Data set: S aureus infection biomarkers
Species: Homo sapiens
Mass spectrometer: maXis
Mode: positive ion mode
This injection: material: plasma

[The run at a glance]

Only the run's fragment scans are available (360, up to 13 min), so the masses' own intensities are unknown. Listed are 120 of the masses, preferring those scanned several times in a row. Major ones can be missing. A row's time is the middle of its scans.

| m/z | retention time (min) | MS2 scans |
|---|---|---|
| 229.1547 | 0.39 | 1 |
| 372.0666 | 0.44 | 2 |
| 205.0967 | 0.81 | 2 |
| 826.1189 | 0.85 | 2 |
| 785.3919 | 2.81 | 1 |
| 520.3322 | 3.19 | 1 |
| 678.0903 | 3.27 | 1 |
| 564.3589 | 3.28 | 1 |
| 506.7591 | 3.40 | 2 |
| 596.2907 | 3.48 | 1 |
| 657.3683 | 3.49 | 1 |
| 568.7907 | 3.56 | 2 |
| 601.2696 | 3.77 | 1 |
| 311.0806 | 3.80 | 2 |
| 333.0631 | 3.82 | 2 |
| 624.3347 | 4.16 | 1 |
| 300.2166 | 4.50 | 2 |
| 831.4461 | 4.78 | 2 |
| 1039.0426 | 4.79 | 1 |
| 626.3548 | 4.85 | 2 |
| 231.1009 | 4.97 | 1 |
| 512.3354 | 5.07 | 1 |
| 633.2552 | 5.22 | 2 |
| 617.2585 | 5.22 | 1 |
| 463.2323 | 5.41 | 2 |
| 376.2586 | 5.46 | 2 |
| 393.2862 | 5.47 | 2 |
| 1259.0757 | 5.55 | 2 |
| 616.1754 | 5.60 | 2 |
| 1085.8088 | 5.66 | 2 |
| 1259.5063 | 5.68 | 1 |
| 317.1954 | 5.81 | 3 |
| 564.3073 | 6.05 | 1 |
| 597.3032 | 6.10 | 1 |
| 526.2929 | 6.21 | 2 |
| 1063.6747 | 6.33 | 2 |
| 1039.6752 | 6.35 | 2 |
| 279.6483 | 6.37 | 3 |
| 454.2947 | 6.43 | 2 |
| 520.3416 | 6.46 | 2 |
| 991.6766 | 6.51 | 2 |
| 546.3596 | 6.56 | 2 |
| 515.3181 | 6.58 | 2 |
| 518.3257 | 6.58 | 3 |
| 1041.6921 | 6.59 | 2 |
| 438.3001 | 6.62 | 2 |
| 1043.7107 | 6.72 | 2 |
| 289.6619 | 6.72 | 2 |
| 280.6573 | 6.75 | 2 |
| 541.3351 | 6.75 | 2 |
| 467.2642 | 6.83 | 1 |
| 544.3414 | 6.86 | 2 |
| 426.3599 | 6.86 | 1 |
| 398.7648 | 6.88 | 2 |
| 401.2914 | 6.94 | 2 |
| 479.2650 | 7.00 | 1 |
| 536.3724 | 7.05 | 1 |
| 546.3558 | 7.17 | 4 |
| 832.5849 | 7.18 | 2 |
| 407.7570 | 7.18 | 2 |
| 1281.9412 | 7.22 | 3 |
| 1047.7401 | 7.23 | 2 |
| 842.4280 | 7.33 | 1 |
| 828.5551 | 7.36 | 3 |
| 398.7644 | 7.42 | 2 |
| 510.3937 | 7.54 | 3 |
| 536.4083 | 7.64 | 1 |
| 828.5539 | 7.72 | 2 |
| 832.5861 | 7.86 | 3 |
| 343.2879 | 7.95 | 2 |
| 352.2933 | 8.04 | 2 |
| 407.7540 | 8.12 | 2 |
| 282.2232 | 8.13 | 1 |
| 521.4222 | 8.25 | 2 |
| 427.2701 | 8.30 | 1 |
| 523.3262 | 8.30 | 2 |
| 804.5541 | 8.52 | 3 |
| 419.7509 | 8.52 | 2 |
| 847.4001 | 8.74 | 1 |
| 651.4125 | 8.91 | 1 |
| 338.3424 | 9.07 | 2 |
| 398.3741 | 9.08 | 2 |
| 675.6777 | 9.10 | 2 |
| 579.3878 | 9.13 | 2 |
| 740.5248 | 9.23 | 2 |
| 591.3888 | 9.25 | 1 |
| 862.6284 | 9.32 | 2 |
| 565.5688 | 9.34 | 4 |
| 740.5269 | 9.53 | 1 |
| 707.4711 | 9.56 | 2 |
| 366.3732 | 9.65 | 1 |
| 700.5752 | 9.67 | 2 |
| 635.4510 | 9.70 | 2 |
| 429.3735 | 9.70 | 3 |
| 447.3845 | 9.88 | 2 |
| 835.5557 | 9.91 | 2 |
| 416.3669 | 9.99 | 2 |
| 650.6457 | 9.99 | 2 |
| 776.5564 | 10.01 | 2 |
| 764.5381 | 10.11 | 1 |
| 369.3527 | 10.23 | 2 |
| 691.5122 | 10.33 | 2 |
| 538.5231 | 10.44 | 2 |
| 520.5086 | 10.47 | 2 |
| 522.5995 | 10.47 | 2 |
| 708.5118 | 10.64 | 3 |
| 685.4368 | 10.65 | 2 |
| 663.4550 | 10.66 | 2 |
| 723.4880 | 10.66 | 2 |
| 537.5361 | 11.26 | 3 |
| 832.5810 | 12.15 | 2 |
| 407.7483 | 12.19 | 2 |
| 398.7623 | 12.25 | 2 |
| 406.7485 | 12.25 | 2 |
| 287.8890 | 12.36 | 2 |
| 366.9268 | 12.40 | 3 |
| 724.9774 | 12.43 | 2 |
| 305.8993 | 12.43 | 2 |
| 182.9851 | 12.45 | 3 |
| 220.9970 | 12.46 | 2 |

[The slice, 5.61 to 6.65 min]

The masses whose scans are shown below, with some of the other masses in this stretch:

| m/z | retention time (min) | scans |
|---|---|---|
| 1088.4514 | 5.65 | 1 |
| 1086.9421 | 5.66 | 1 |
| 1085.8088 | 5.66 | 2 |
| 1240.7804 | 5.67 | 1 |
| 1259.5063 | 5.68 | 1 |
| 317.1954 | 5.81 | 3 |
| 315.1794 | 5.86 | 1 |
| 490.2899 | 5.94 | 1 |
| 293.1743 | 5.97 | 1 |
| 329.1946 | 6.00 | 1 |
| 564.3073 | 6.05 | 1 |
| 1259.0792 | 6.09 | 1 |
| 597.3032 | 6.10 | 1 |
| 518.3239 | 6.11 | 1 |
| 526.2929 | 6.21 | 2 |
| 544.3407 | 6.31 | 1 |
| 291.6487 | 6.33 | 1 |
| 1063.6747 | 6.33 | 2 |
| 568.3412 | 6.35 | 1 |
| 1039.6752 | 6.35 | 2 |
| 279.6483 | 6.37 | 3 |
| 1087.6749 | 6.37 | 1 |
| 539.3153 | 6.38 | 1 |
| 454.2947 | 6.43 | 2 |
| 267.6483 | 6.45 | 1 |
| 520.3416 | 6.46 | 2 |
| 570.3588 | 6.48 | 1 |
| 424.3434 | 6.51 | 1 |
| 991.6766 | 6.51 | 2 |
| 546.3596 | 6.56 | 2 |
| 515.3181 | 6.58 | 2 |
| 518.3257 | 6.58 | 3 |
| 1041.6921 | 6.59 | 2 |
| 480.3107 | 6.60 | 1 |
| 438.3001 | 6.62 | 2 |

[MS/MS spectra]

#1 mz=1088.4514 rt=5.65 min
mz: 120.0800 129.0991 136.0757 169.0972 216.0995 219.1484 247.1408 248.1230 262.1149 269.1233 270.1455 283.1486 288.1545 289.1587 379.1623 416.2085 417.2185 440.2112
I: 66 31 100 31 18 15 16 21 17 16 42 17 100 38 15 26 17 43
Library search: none. No formula scored well.

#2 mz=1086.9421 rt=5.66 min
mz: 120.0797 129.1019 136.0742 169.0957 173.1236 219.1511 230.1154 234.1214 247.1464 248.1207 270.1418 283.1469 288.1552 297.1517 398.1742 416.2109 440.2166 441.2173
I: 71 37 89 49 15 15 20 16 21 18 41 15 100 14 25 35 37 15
Tentative composition C71H124NO6+.
Annotated peaks: 247.1464: C19H19+ | 283.1469: C22H19+ | 416.2109: C23H30NO6+

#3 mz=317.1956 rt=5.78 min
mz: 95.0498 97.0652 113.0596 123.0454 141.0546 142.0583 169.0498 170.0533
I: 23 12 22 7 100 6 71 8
Ion C16H29O6+, likely [M+H]+ of C16H28O6; structure open.
Annotated peaks: 95.0498: C6H7O+ | 97.0652: C6H9O+ | 113.0596: C6H9O2+ | 123.0454: C7H7O2+ | 141.0546: C7H9O3+ (C9H20O3 lost) | 169.0498: C8H9O4+

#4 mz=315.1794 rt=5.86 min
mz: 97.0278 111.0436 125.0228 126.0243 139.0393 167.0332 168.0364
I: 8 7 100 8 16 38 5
Tentative composition C16H27O6+.
Annotated peaks: 97.0278: C5H5O2+ | 111.0436: C6H7O2+ | 125.0228: C6H5O3+ (C10H22O3 lost) | 139.0393: C7H7O3+ (C9H20O3 lost) | 167.0332: C8H7O4+

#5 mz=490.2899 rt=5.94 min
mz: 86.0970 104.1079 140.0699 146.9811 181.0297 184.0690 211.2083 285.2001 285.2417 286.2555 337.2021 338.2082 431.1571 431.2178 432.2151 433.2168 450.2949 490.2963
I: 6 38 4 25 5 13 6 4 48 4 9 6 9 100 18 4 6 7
Tentatively the lipid LPC 14:0 (C22H46NO7P, [M+Na]+).
Annotated peaks: 86.0970: C5H12N+ | 104.1079: C5H14NO+ | 146.9811: C2H5NaO4P+ | 211.2083: C14H27O+ | 285.2417: C17H33O3+ | 431.2178: C19H37NaO7P+ (C3H9N lost) | 432.2151: C18H36NNaO7P+ (C4H10 lost) | 490.2963: precursor

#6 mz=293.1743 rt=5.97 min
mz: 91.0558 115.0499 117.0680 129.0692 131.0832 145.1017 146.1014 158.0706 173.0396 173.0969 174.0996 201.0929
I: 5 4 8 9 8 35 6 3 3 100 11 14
Ion C17H25O4+, likely [M+H]+ of C17H24O4; structure open.
Chance of each structure for C17H24O4 [M+H]+: diethyl 2-benzylhexanedioate, CCOC(=O)CCCC(Cc1ccccc1)C(=O)OCC: 0.07 | diethyl 2-ethyl-2-(2-phenylethyl)propanedioate, CCOC(=O)C(CC)(CCc1ccccc1)C(=O)OCC: 0.04 | none of these: 0.89
Annotated peaks: 91.0558: C7H7+ | 129.0692: C10H9+ (C7H16O4 lost) | 145.1017: C11H13+ (C6H12O4 lost) | 173.0969: C12H13O+ (C5H12O3 lost)

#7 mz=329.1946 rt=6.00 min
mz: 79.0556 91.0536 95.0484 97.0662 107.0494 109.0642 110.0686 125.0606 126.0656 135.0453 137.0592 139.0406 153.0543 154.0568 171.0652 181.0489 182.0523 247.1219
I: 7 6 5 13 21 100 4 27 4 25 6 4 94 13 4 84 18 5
Ion C17H29O6+, likely [M+H]+ of C17H28O6; structure open.
Chance of each structure for C17H28O6 [M+H]+: 3,5-bis(butoxycarbonyl)cyclohexane-1-carboxylic acid, CCCCOC(=O)C1CC(C(=O)O)CC(C(=O)OCCCC)C1: 0.08 | CC(C)COC(=O)C1CCCC(C(=O)O)C1C(=O)OCC(C)C: 0.06 | 2,3-bis(butoxycarbonyl)cyclohexane-1-carboxylic acid, CCCCOC(=O)C1CCCC(C(=O)O)C1C(=O)OCCCC: 0.06 | 2,6-bis(butoxycarbonyl)cyclohexane-1-carboxylic acid, CCCCOC(=O)C1CCCC(C(=O)OCCCC)C1C(=O)O: 0.05 | 3,4-bis(butoxycarbonyl)cyclohexane-1-carboxylic acid, CCCCOC(=O)C1CCC(C(=O)O)CC1C(=O)OCCCC: 0.05 | none of these: 0.70
Annotated peaks: 79.0556: C6H7+ | 91.0536: C7H7+ | 95.0484: C6H7O+ | 97.0662: C6H9O+ | 107.0494: C7H7O+ | 109.0642: C7H9O+ | 125.0606: C7H9O2+ | 135.0453: C8H7O2+ | 137.0592: C8H9O2+ (C9H20O4 lost) | 139.0406: C7H7O3+ (C10H22O3 lost) | 153.0543: C8H9O3+ (C9H20O3 lost) | 171.0652: C8H11O4+ (C9H18O2 lost) | 181.0489: C9H9O4+

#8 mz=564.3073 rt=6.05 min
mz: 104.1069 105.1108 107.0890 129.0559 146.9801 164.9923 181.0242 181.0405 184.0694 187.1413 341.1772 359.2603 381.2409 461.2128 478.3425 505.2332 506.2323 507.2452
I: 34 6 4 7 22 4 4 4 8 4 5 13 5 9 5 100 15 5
Likely the lipid LPC 20:5 (C28H48NO7P, [M+Na]+).
Annotated peaks: 104.1069: C5H14NO+ | 129.0559: C6H9O3+ | 505.2332: C25H39NaO7P+ (C3H9N lost) | 506.2323: C24H38NNaO7P+ (C4H10 lost) | 507.2452: C25H41NaO7P+ (C3H7N lost)

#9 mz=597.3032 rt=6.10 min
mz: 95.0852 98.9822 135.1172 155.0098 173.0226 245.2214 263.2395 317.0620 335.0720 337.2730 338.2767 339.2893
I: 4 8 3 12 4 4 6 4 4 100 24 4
Tentatively the lipid LPI 18:2 (C27H49O12P, [M+H]+).
Annotated peaks: 155.0098: C3H8O5P+ | 263.2395: C18H31O+ | 337.2730: C21H37O3+ | 339.2893: C21H39O3+

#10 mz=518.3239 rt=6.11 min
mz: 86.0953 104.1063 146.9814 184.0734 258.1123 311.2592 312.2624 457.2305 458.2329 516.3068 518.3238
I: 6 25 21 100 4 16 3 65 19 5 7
Ion C26H49NO7P+, likely [M+H]+ of C26H48NO7P; structure open. Likely class: Glycerophospholipids.
Annotated peaks: 86.0953: C5H12N+ | 104.1063: C5H14NO+ | 311.2592: C19H35O3+ | 518.3238: precursor

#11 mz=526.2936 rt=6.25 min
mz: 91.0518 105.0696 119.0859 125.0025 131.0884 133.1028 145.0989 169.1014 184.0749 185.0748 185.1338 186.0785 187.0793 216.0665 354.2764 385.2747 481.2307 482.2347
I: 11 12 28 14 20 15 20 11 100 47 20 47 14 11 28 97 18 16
Ion formula C27H45NO7P+; adduct and structure open. Likely class: Glycerophospholipids.
Annotated peaks: 105.0696: C8H9+ | 119.0859: C9H11+ | 133.1028: C10H13+ | 169.1014: C13H13+ | 185.1338: C14H17+ | 186.0785: C8H12NO4+ | 216.0665: C12H10NO3+ | 385.2747: C25H37O3+ (C2H8NO4P lost) | 481.2307: C25H38O7P+ (C2H7N lost) | 482.2347: C24H37NO7P+ (C3H8 lost)

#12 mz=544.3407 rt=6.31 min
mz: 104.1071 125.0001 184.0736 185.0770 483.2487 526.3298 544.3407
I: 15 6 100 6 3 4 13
lysophosphatidylcholine; LPC 20:4; C28H50NO7P; [M+H]+.
Annotated peaks: 104.1071: C5H14NO+ | 125.0001: C2H6O4P+ | 544.3407: precursor

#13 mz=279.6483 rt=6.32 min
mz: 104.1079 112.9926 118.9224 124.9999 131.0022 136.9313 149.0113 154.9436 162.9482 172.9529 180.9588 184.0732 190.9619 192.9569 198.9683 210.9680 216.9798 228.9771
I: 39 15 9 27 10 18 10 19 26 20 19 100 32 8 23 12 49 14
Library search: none. No formula scored well.

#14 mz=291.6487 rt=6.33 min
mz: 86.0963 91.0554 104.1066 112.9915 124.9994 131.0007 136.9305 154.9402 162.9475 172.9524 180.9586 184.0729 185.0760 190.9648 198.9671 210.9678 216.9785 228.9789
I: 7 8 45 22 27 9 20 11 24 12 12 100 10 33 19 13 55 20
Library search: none. No formula scored well. By mass alone: 86.0963 C5H12N+.

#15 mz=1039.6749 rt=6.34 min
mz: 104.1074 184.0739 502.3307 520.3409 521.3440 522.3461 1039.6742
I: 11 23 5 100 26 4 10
Tentative composition C52H101N2O14P2+. Much of the strong signal is not assigned to this ion.

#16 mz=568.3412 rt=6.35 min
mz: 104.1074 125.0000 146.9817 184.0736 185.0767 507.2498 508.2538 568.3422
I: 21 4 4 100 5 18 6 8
Likely the lipid LPC 22:6 (C30H50NO7P, [M+H]+).
Annotated peaks: 104.1074: C5H14NO+ | 125.0000: C2H6O4P+ | 568.3422: precursor

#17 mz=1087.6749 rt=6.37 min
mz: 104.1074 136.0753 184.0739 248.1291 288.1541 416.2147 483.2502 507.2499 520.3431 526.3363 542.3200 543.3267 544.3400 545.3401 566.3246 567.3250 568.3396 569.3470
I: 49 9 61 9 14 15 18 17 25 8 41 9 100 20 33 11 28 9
Elutes with scan 12, and the two masses fit one molecule, C28H50NO7P, as [M+H]+ there and [2M+H]+ here. The ion is then C56H101N2O14P2+.

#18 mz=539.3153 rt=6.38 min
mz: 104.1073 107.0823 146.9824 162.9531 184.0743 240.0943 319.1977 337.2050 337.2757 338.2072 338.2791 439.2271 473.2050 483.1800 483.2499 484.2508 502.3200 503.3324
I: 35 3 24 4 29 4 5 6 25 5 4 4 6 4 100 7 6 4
Tentative composition C27H48NaO9+. Another ion of the same compound would help confirm this. Much of the strong signal is not assigned to this ion.

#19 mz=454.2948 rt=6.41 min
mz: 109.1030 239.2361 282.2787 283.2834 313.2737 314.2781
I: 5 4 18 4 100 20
[M+H]+ of LPE 16:0, C21H44NO7P (rule-based lipid annotation).
Annotated peaks: 109.1030: C8H13+ | 239.2361: C16H31O+ | 282.2787: C18H36NO+ (C3H9O6P lost) | 313.2737: C19H37O3+ (C2H8NO4P lost)

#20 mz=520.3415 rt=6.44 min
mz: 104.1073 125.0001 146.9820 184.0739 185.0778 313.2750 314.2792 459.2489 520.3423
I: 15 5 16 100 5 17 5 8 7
Tentatively the lipid LPC 18:2 (C26H50NO7P, [M+H]+).
Annotated peaks: 104.1073: C5H14NO+ | 125.0001: C2H6O4P+ | 313.2750: C19H37O3+ | 520.3423: precursor

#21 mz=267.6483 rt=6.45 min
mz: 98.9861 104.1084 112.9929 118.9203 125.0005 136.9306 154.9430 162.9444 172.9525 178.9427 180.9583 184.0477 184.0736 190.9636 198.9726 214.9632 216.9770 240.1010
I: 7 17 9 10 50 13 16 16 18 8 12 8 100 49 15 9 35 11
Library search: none. No formula scored well.

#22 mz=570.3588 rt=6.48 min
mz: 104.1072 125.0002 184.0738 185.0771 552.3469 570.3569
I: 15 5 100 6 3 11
Lipid: LPC 22:5 (C30H52NO7P, [M+H]+). The chain is known only by its carbons and double bonds.
Annotated peaks: 104.1072: C5H14NO+ | 125.0002: C2H6O4P+ | 570.3569: precursor

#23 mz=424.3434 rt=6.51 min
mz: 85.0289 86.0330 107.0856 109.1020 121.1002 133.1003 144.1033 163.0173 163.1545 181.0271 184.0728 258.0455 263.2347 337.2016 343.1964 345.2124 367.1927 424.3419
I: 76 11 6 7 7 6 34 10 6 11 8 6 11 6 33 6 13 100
Tentative composition C25H46NO4+. Likely class: Fatty Acyls.
Annotated peaks: 85.0289: C4H5O2+ | 107.0856: C8H11+ | 109.1020: C8H13+ | 121.1002: C9H13+ | 133.1003: C10H13+ | 144.1033: C7H14NO2+ | 263.2347: C18H31O+ (C7H15NO3 lost) | 424.3419: precursor

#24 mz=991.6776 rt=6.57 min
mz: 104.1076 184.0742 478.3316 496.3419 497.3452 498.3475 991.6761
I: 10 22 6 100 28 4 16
Ion formula C48H101N2O14P2+; adduct and structure open. Likely class: Glycerophospholipids.
Annotated peaks: 104.1076: C5H14NO+ | 991.6761: precursor

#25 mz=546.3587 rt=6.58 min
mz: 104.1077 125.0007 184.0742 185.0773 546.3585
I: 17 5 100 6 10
[M+H]+ of LPC 20:3, C28H52NO7P (rule-based lipid annotation). Double-bond position and branching are not determined.
Annotated peaks: 104.1077: C5H14NO+ | 125.0007: C2H6O4P+ | 546.3585: precursor

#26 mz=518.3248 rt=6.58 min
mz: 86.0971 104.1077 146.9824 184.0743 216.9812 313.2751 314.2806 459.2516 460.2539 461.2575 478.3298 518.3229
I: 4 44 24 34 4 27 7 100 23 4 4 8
Level 3: C24H50NO7P | [M+Na]+ | LPC 16:0 or isomer. The spectrum gives chain length, not branching or attachment site.
Annotated peaks: 86.0971: C5H12N+ | 104.1077: C5H14NO+ | 146.9824: C2H5NaO4P+ | 313.2751: C19H37O3+ | 459.2516: C21H41NaO7P+ (C3H9N lost) | 518.3229: precursor

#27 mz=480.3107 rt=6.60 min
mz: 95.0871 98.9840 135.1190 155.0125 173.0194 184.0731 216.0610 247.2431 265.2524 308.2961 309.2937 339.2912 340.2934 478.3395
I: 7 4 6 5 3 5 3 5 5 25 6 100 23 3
Ion formula C23H47NO7P+; adduct and structure open.
Annotated peaks: 95.0871: C7H11+ | 247.2431: C18H31+ | 265.2524: C18H33O+ | 308.2961: C20H38NO+ (C3H9O6P lost) | 339.2912: C21H39O3+ (C2H8NO4P lost)

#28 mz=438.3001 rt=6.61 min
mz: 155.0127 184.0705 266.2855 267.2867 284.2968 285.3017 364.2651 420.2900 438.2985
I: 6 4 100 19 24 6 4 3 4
Level 3: C21H44NO6P | [M+H]+ | LPE O-16:1 or isomer. Double-bond position and branching are not determined.
Annotated peaks: 266.2855: C18H36N+ (C3H9O6P lost) | 284.2968: C18H38NO+ (C3H7O5P lost) | 364.2651: C18H39NO4P+ (C3H6O2 lost) | 438.2985: precursor

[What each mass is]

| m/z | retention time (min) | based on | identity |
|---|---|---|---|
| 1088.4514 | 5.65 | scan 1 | unlabelled |
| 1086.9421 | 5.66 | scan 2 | tentatively C71H124NO6+ |
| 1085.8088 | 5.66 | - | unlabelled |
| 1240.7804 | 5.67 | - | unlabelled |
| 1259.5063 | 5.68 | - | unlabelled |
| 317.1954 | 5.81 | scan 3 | probably C16H28O6 [M+H]+ |
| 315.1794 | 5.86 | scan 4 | tentatively C16H27O6+ |
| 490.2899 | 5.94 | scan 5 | tentatively LPC 14:0, C22H46NO7P [M+Na]+ |
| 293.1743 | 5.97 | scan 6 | probably C17H24O4 [M+H]+ |
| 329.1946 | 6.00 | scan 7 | probably C17H28O6 [M+H]+ |
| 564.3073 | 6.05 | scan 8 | likely LPC 20:5, C28H48NO7P [M+Na]+ |
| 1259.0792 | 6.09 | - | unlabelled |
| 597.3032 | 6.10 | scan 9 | tentatively LPI 18:2, C27H49O12P [M+H]+ |
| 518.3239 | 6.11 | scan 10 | probably C26H48NO7P [M+H]+ |
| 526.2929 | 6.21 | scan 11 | C27H45NO7P+ |
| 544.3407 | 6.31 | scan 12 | LPC 20:4, C28H50NO7P [M+H]+ |
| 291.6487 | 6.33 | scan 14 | unlabelled |
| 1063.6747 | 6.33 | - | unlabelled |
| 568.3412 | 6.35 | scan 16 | likely LPC 22:6, C30H50NO7P [M+H]+ |
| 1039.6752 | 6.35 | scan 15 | tentatively C52H101N2O14P2+ (the spectrum may be mixed) |
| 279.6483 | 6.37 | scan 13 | unlabelled |
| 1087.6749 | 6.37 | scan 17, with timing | probably [2M+H]+ of the molecule that gives 544.3407 (LPC 20:4) |
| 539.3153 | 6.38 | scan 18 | tentatively C27H48NaO9+ (the spectrum may be mixed) |
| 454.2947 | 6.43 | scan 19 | LPE 16:0, C21H44NO7P [M+H]+ |
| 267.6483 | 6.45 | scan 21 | unlabelled |
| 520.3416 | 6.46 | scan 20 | tentatively LPC 18:2, C26H50NO7P [M+H]+ |
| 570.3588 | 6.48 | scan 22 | LPC 22:5, C30H52NO7P [M+H]+ |
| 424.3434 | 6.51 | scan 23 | tentatively C25H46NO4+ |
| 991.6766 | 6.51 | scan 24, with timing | probably [2M+H]+ of the molecule that gives 518.3257 (tentatively LPC 16:0 or an isomer) |
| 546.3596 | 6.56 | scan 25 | LPC 20:3, C28H52NO7P [M+H]+ |
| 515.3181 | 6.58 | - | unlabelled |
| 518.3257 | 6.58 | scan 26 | tentatively LPC 16:0 or an isomer, C24H50NO7P [M+Na]+ |
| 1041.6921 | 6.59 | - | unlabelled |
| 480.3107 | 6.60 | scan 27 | C23H47NO7P+ |
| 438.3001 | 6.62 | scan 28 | tentatively LPE O-16:1 or an isomer, C21H44NO6P [M+H]+ |

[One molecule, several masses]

- At 6.31 min, 2 masses probably come from one molecule, LPC 20:4 (C28H50NO7P): 544.3407 [M+H]+ and 1087.6749 [2M+H]+.
- At 6.58 min, 2 masses probably come from one molecule, tentatively LPC 16:0 or an isomer (C24H50NO7P): 518.3257 [M+Na]+ and 991.6766 [2M+H]+.